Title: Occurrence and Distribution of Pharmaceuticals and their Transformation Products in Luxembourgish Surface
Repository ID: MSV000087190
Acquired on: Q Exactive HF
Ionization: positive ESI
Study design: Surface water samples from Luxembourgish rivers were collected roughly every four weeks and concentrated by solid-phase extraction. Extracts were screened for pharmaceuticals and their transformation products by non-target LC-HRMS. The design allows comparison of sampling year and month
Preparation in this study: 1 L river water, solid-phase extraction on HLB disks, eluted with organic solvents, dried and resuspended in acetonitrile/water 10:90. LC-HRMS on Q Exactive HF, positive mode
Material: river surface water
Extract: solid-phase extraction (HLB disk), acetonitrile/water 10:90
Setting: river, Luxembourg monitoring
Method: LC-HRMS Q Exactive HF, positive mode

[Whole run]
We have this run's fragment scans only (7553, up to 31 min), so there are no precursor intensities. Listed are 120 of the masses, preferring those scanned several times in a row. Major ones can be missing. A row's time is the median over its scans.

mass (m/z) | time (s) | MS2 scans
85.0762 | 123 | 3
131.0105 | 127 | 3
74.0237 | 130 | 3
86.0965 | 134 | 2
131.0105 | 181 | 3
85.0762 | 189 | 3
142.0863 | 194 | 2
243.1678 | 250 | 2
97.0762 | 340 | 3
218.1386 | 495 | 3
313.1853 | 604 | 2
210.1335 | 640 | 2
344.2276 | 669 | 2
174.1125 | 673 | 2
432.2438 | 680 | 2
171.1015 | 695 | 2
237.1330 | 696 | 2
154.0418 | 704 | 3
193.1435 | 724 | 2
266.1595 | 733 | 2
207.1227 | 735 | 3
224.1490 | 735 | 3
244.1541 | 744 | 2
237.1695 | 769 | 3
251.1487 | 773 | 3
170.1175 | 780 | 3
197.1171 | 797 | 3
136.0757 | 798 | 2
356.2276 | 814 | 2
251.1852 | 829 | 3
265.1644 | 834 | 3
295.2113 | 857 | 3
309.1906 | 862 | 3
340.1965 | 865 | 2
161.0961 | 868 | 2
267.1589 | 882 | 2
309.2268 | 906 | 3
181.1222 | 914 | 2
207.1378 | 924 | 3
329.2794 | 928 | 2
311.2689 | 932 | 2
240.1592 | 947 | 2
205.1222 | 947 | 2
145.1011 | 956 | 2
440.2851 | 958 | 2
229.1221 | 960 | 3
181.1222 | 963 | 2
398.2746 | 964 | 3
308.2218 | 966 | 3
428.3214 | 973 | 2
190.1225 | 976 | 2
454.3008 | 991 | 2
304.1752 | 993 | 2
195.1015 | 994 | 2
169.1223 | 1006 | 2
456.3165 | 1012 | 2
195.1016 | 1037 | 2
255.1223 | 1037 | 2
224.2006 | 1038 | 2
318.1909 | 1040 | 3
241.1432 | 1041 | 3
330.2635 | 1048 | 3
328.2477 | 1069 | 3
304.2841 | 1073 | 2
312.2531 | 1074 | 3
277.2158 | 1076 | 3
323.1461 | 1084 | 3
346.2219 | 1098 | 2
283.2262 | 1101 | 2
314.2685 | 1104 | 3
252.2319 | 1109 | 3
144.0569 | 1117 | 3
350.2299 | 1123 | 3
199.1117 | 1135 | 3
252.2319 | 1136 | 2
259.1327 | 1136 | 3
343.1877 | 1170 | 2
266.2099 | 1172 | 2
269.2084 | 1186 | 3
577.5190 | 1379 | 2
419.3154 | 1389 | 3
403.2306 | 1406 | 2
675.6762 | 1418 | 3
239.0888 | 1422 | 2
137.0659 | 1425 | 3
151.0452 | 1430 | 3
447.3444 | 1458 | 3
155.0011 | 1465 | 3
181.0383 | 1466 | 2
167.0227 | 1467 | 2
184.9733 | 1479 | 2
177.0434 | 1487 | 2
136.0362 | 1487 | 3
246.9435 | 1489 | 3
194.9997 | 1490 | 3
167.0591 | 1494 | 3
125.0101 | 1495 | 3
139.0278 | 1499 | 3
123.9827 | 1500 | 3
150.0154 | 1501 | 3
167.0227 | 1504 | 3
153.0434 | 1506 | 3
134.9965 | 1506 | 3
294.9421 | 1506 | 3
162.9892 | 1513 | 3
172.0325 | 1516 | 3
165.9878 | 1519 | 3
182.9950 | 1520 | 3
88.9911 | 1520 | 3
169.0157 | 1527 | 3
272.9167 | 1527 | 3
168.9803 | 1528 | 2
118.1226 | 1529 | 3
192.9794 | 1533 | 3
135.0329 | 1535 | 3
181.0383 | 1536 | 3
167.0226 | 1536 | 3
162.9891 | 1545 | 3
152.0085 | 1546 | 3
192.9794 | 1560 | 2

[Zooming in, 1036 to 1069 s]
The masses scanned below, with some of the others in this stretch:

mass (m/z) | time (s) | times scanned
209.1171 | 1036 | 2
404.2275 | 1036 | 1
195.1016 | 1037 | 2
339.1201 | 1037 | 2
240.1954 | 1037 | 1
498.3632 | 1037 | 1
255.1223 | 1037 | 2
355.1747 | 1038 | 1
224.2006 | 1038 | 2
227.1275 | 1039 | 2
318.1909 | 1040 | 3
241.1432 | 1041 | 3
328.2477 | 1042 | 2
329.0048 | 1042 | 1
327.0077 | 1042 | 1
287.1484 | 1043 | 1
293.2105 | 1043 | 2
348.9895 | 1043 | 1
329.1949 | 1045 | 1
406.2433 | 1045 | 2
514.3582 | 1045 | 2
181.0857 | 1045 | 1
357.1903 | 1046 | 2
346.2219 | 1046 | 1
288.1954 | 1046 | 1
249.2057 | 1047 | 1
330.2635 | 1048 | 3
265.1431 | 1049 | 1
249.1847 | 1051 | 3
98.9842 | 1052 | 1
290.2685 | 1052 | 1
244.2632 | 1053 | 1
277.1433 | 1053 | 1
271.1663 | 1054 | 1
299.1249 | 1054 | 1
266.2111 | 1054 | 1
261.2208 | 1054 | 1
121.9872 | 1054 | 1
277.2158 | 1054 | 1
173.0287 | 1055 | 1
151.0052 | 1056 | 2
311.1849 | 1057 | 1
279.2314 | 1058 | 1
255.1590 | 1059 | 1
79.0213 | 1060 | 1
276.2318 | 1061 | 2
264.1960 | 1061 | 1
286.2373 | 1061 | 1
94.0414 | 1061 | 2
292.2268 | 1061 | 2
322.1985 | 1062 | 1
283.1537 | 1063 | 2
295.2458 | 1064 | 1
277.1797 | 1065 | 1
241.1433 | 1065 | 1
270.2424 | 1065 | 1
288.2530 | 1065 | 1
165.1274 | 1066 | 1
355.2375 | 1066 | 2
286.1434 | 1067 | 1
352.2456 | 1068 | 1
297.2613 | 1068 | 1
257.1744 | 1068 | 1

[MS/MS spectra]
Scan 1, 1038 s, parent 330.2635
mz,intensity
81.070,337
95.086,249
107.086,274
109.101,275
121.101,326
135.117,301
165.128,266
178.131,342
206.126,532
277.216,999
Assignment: C18H36NO4+; most likely C18H32O4 as [M+NH4]+. No structure assigned.
Peak assignments: 277.216: C18H29O2+ (loss of 2 H2O + NH3); 165.128: C11H17O+; 135.117: C10H15+; 121.101: C9H13+; 109.101: C8H13+; 107.086: C8H11+; 95.086: C7H11+; 81.070: C6H9+

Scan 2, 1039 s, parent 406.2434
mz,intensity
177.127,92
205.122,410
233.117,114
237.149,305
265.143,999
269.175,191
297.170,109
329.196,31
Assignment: C19H36NO8+; most likely C19H32O8 as [M+NH4]+. No structure assigned. Some main peaks are unassigned, so the spectrum may be mixed.

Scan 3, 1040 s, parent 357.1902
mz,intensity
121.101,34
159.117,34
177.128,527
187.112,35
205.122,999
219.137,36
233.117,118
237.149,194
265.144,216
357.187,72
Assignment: C18H29O7+; most likely C18H28O7 as [M+H]+. No structure assigned.
Peak assignments: 265.144: C15H21O4+ (loss of C3H8O3); 237.149: C14H21O3+; 205.122: C13H17O2+; 177.128: C12H17O+

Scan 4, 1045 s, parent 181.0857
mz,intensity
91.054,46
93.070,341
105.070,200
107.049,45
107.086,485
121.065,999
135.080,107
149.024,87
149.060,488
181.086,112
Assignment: The ion is C10H13O3+.
Peak assignments: 181.086: C10H13O3+ precursor; 149.060: C9H9O2+ (loss of CH4O); 135.080: C9H11O+ (loss of CH2O2); 121.065: C8H9O+ (loss of C2H4O2); 107.086: C8H11+ (loss of C2H2O3); 107.049: C7H7O+ (loss of C3H6O2); 105.070: C8H9+ (loss of C2H4O3); 93.070: C7H9+ (loss of C3H4O3); 91.054: C7H7+ (loss of C3H6O3)

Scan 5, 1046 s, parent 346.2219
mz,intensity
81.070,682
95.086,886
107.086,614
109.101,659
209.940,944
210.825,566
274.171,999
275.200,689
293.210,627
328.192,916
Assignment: Best ion formula, uncertain: C17H32NO6+. The call may need more than this one scan.

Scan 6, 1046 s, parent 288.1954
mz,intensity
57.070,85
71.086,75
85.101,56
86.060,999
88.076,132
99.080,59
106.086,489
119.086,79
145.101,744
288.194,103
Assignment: Best ion formula, uncertain: C18H26NO2+.
Peak assignments: 288.194: C18H26NO2+ precursor; 145.101: C11H13+; 119.086: C9H11+; 106.086: C4H12NO2+; 99.080: C6H11O+; 88.076: C4H10NO+; 86.060: C4H8NO+; 85.101: C6H13+; 71.086: C5H11+; 57.070: C4H9+

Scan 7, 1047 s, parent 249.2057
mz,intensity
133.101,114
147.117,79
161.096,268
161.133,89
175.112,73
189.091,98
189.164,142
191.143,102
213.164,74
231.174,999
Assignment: No annotation.

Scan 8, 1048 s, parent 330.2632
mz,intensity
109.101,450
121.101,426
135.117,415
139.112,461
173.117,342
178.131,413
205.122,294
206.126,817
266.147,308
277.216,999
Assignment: C18H36NO4+; most likely C18H32O4 as [M+NH4]+. No structure assigned.
Peak assignments: 277.216: C18H29O2+ (loss of 2 H2O + NH3); 173.117: C9H17O3+; 139.112: C9H15O+; 135.117: C10H15+; 121.101: C9H13+; 109.101: C8H13+

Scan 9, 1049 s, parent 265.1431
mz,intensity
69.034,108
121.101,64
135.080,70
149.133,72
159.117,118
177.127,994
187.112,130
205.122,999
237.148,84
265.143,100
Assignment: The ion is C15H21O4+. Likely class: Prenol lipids.
Peak assignments: 265.143: C15H21O4+ precursor; 237.148: C14H21O3+ (loss of CO); 205.122: C13H17O2+ (loss of C2H4O2); 187.112: C13H15O+ (loss of C2H6O3); 177.127: C12H17O+ (loss of C3H4O3); 159.117: C12H15+; 149.133: C11H17+; 135.080: C9H11O+; 121.101: C9H13+; 69.034: C4H5O+

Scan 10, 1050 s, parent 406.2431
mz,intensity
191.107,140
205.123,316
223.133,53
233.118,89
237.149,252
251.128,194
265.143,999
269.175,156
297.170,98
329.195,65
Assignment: C19H36NO8+; most likely C19H32O8 as [M+NH4]+. No structure assigned. Some main peaks are unassigned, so the spectrum may be mixed.

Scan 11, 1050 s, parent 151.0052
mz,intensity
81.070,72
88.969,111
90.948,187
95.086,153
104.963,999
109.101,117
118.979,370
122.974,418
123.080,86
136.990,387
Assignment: Reads as inorganic or metal-containing ion.

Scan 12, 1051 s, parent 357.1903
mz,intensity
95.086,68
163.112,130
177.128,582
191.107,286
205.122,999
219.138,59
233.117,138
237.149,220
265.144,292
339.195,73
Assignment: Best ion formula, uncertain: C18H29O7+.
Peak assignments: 265.144: C15H21O4+ (loss of C3H8O3); 237.149: C14H21O3+; 219.138: C14H19O2+; 205.122: C13H17O2+; 191.107: C12H15O2+; 177.128: C12H17O+; 163.112: C11H15O+; 95.086: C7H11+

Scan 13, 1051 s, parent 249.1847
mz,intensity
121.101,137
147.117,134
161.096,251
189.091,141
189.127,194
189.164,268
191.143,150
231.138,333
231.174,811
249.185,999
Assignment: C16H25O2+; most likely C16H24O2 as [M+H]+. No structure assigned.
Peak assignments: 249.185: C16H25O2+ precursor; 231.174: C16H23O+ (loss of H2O); 191.143: C13H19O+ (loss of C3H6O); 189.164: C14H21+ (loss of C2H4O2); 189.127: C13H17O+ (loss of C3H8O); 161.096: C11H13O+ (loss of C5H12O); 147.117: C11H15+; 121.101: C9H13+

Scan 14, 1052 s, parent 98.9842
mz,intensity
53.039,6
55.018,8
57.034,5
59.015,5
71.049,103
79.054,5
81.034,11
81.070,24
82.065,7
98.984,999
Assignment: Not annotated.

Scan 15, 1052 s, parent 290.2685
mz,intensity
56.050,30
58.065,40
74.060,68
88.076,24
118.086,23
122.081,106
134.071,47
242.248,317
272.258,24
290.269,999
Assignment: C16H36NO3+; most likely C16H35NO3 as [M+H]+. No structure assigned. Likely class: Organonitrogen compounds.
Structure candidates for C16H35NO3 [M+H]+, most likely first: N,N-bis(2-hydroxyethyl)dodecan-1-amine oxide, CCCCCCCCCCCC[N+]([O-])(CCO)CCO, p=49%; other, p=51%
Peak assignments: 290.269: C16H36NO3+ precursor; 272.258: C16H34NO2+ (loss of H2O); 242.248: C15H32NO+ (loss of CH4O2); 122.081: C4H12NO3+; 118.086: C5H12NO2+; 88.076: C4H10NO+; 74.060: C3H8NO+; 58.065: C3H8N+; 56.050: C3H6N+

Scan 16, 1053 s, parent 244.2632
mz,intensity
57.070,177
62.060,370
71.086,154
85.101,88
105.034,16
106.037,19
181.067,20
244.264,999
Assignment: C15H34NO+; most likely C15H33NO as [M+H]+. No structure assigned.
Structure candidates for C15H33NO [M+H]+, most likely first: 2-(tridecan-2-ylamino)ethanol, CCCCCCCCCCCC(C)NCCO, p=16%; other, p=84%
Peak assignments: 244.264: C15H34NO+ precursor; 85.101: C6H13+; 71.086: C5H11+; 62.060: C2H8NO+; 57.070: C4H9+

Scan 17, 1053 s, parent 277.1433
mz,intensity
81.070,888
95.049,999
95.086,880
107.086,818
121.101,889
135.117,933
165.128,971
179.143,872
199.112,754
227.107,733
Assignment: The ion is C16H21O4+.
Peak assignments: 227.107: C15H15O2+; 199.112: C14H15O+ (loss of C2H6O3); 179.143: C12H19O+ (loss of C4H2O3); 165.128: C11H17O+; 135.117: C10H15+; 121.101: C9H13+; 107.086: C8H11+; 95.086: C7H11+; 95.049: C6H7O+; 81.070: C6H9+

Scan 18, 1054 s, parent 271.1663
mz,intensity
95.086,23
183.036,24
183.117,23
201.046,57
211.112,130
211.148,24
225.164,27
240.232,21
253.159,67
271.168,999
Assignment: Small ions: 95.086 C7H11+.

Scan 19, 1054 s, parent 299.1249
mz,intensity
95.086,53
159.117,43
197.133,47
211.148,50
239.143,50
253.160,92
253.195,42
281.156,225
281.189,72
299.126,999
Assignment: The ion is C16H20NaO4+. Another ion of the same compound would help confirm this.
Peak assignments: 299.126: C16H20NaO4+ precursor; 197.133: C15H17+; 159.117: C12H15+; 95.086: C7H11+

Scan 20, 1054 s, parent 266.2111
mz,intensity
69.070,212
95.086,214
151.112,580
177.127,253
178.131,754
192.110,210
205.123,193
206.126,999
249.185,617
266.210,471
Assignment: Best ion formula, uncertain: C16H28NO2+.
Peak assignments: 266.210: C16H28NO2+ precursor; 249.185: C16H25O2+ (loss of NH3); 177.127: C12H17O+ (loss of C4H11NO); 151.112: C10H15O+; 95.086: C7H11+; 69.070: C5H9+

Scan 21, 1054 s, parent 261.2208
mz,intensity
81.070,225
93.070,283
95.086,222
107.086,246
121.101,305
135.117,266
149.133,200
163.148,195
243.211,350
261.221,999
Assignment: The ion is C18H29O+. Likely class: Fatty Acyls.
Peak assignments: 261.221: C18H29O+ precursor; 243.211: C18H27+ (loss of H2O); 163.148: C12H19+ (loss of C6H10O); 149.133: C11H17+; 135.117: C10H15+; 121.101: C9H13+; 107.086: C8H11+; 95.086: C7H11+; 93.070: C7H9+; 81.070: C6H9+

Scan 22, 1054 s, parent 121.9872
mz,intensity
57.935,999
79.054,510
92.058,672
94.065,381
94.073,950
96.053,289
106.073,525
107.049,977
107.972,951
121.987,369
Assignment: Reads as inorganic or metal-containing ion. This scan alone may not settle the call.

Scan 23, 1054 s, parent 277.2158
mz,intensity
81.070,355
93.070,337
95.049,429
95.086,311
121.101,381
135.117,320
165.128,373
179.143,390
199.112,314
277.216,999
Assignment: The ion is C18H29O2+.
Peak assignments: 277.216: C18H29O2+ precursor; 179.143: C12H19O+ (loss of C6H10O); 165.128: C11H17O+; 135.117: C10H15+; 121.101: C9H13+; 95.086: C7H11+; 95.049: C6H7O+; 93.070: C7H9+; 81.070: C6H9+

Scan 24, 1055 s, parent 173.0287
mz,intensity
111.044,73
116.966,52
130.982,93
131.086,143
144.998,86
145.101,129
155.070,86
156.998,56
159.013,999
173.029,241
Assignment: Small ions: 111.044 C6H7O2+.

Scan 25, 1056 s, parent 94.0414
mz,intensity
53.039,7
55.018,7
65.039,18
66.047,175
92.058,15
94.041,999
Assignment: Precursor loses CO to 66.047. Small ions: 65.039 C5H5+.

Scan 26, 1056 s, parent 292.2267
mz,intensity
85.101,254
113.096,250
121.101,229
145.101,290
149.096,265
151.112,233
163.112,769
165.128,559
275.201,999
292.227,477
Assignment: Best ion formula, uncertain: C18H30NO2+. This scan alone may not settle the call.
Peak assignments: 292.227: C18H30NO2+ precursor; 275.201: C18H27O2+ (loss of NH3); 165.128: C11H17O+; 163.112: C11H15O+; 151.112: C10H15O+; 149.096: C10H13O+; 145.101: C11H13+; 121.101: C9H13+; 113.096: C7H13O+; 85.101: C6H13+

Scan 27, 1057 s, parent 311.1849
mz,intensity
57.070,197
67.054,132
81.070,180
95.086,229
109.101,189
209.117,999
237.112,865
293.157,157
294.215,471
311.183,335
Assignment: Best ion formula, uncertain: C17H27O5+.
Peak assignments: 311.183: C17H27O5+ precursor; 237.112: C13H17O4+ (loss of C4H10O); 209.117: C12H17O3+; 109.101: C8H13+; 95.086: C7H11+; 81.070: C6H9+; 67.054: C5H7+; 57.070: C4H9+

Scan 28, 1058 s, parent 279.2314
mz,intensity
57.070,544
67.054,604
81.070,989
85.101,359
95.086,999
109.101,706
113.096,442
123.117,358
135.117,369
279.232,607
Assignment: The ion is C18H31O2+. Likely class: Fatty Acyls.
Peak assignments: 279.232: C18H31O2+ precursor; 135.117: C10H15+; 123.117: C9H15+; 113.096: C7H13O+; 109.101: C8H13+; 95.086: C7H11+; 85.101: C6H13+; 81.070: C6H9+; 67.054: C5H7+; 57.070: C4H9+

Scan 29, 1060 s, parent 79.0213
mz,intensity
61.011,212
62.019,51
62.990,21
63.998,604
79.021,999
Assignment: Dimethyl sulfoxide, C[S+](C)[O-]; C2H6OS, [M+H]+. No standard was run.
Structure candidates for C2H6OS [M+H]+, most likely first: Dimethyl sulfoxide, C[S+](C)[O-], p=90%; other, p=10%
Peak assignments: 79.021: C2H7OS+ precursor; 61.011: C2H5S+ (loss of H2O)

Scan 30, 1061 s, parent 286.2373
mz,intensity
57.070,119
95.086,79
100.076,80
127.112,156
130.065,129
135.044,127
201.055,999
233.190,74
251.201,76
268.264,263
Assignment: The ion is C16H32NO3+. Another ion of the same compound would help confirm this.

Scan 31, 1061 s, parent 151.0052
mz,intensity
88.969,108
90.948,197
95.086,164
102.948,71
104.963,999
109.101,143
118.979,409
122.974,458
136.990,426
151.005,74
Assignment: Reads as inorganic or metal-containing ion.

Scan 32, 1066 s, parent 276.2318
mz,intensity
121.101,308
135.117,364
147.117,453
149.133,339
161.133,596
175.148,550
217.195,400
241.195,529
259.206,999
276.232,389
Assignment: The ion is C18H30NO+.
Peak assignments: 276.232: C18H30NO+ precursor; 259.206: C18H27O+ (loss of NH3); 241.195: C18H25+ (loss of H2O + NH3); 217.195: C16H25+ (loss of C2H5NO); 175.148: C13H19+; 161.133: C12H17+; 149.133: C11H17+; 147.117: C11H15+; 135.117: C10H15+; 121.101: C9H13+

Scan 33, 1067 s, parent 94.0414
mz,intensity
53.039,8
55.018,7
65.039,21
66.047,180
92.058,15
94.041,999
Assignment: Precursor loses CO to 66.047. Small ions: 65.039 C5H5+.

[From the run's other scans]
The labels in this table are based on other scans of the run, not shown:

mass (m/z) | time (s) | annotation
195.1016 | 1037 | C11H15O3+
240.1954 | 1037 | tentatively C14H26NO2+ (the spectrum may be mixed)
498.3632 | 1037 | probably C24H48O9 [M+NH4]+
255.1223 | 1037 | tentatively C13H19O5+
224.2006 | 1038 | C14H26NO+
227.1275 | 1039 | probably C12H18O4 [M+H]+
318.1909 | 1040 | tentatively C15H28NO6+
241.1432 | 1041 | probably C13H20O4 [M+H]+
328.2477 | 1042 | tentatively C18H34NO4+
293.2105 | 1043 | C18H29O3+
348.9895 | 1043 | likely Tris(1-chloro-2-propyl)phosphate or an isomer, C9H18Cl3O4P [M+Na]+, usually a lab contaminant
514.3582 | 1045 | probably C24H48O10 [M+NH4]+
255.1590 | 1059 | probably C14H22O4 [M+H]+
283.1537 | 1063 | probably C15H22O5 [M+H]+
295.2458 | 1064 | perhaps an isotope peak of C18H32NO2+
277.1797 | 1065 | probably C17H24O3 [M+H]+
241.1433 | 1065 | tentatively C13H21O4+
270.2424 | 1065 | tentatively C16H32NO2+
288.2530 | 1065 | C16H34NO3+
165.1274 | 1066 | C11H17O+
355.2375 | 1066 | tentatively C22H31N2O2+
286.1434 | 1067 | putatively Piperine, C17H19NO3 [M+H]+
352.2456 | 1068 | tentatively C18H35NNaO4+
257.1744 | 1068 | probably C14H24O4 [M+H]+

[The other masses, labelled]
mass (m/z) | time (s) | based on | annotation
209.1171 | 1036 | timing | probably [M+H-H2O]+ of the molecule that gives 227.1275 (C12H18O4)
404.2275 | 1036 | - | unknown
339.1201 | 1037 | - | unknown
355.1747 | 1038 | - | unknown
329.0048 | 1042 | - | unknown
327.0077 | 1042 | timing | probably [M+H]+ of the molecule that gives 348.9895 (likely Tris(1-chloro-2-propyl)phosphate or an isomer), usually a lab contaminant
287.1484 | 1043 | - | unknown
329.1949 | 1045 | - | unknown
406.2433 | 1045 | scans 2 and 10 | probably C19H32O8 [M+NH4]+ (the spectrum may be mixed)
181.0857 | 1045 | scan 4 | C10H13O3+
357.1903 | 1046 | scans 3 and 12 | probably C18H28O7 [M+H]+
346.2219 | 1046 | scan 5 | tentatively C17H32NO6+
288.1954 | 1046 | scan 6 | tentatively C18H26NO2+
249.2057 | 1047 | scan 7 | unknown
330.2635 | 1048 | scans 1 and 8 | probably C18H32O4 [M+NH4]+
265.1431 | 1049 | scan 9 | C15H21O4+
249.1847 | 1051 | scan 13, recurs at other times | probably C16H24O2 [M+H]+ (perhaps background, or a peak's tail)
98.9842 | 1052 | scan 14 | unknown
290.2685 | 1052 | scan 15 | probably C16H35NO3 [M+H]+
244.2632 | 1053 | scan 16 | probably C15H33NO [M+H]+
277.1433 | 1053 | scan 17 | C16H21O4+
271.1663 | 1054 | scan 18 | unknown
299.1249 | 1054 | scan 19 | probably C16H20NaO4+
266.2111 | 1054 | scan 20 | tentatively C16H28NO2+
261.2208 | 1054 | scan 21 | C18H29O+
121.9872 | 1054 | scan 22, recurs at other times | probably an inorganic or metal-containing ion (perhaps background, or a peak's tail)
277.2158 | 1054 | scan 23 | C18H29O2+
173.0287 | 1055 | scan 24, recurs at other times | unknown (perhaps background, or a peak's tail)
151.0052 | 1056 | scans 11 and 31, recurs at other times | probably an inorganic or metal-containing ion (perhaps background, or a peak's tail)
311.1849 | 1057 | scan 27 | tentatively C17H27O5+
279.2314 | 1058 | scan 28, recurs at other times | C18H31O2+ (perhaps background, or a peak's tail)
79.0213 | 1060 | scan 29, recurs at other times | Dimethyl sulfoxide, C2H6OS [M+H]+, usually a lab contaminant (perhaps background, or a peak's tail)
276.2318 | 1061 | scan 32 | C18H30NO+
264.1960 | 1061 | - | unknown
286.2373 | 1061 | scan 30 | probably C16H32NO3+
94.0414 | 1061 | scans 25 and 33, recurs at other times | unknown (perhaps background, or a peak's tail)
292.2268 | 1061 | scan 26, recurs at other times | tentatively C18H30NO2+ (perhaps background, or a peak's tail)
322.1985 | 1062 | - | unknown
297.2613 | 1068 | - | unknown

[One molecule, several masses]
- At 1039 s, 2 masses probably come from one molecule, C12H18O4: 227.1275 [M+H]+ and 209.1171 [M+H-H2O]+.
- At 1043 s, 2 masses probably come from one molecule, likely Tris(1-chloro-2-propyl)phosphate or an isomer (C9H18Cl3O4P), usually a lab contaminant: 348.9895 [M+Na]+ and 327.0077 [M+H]+.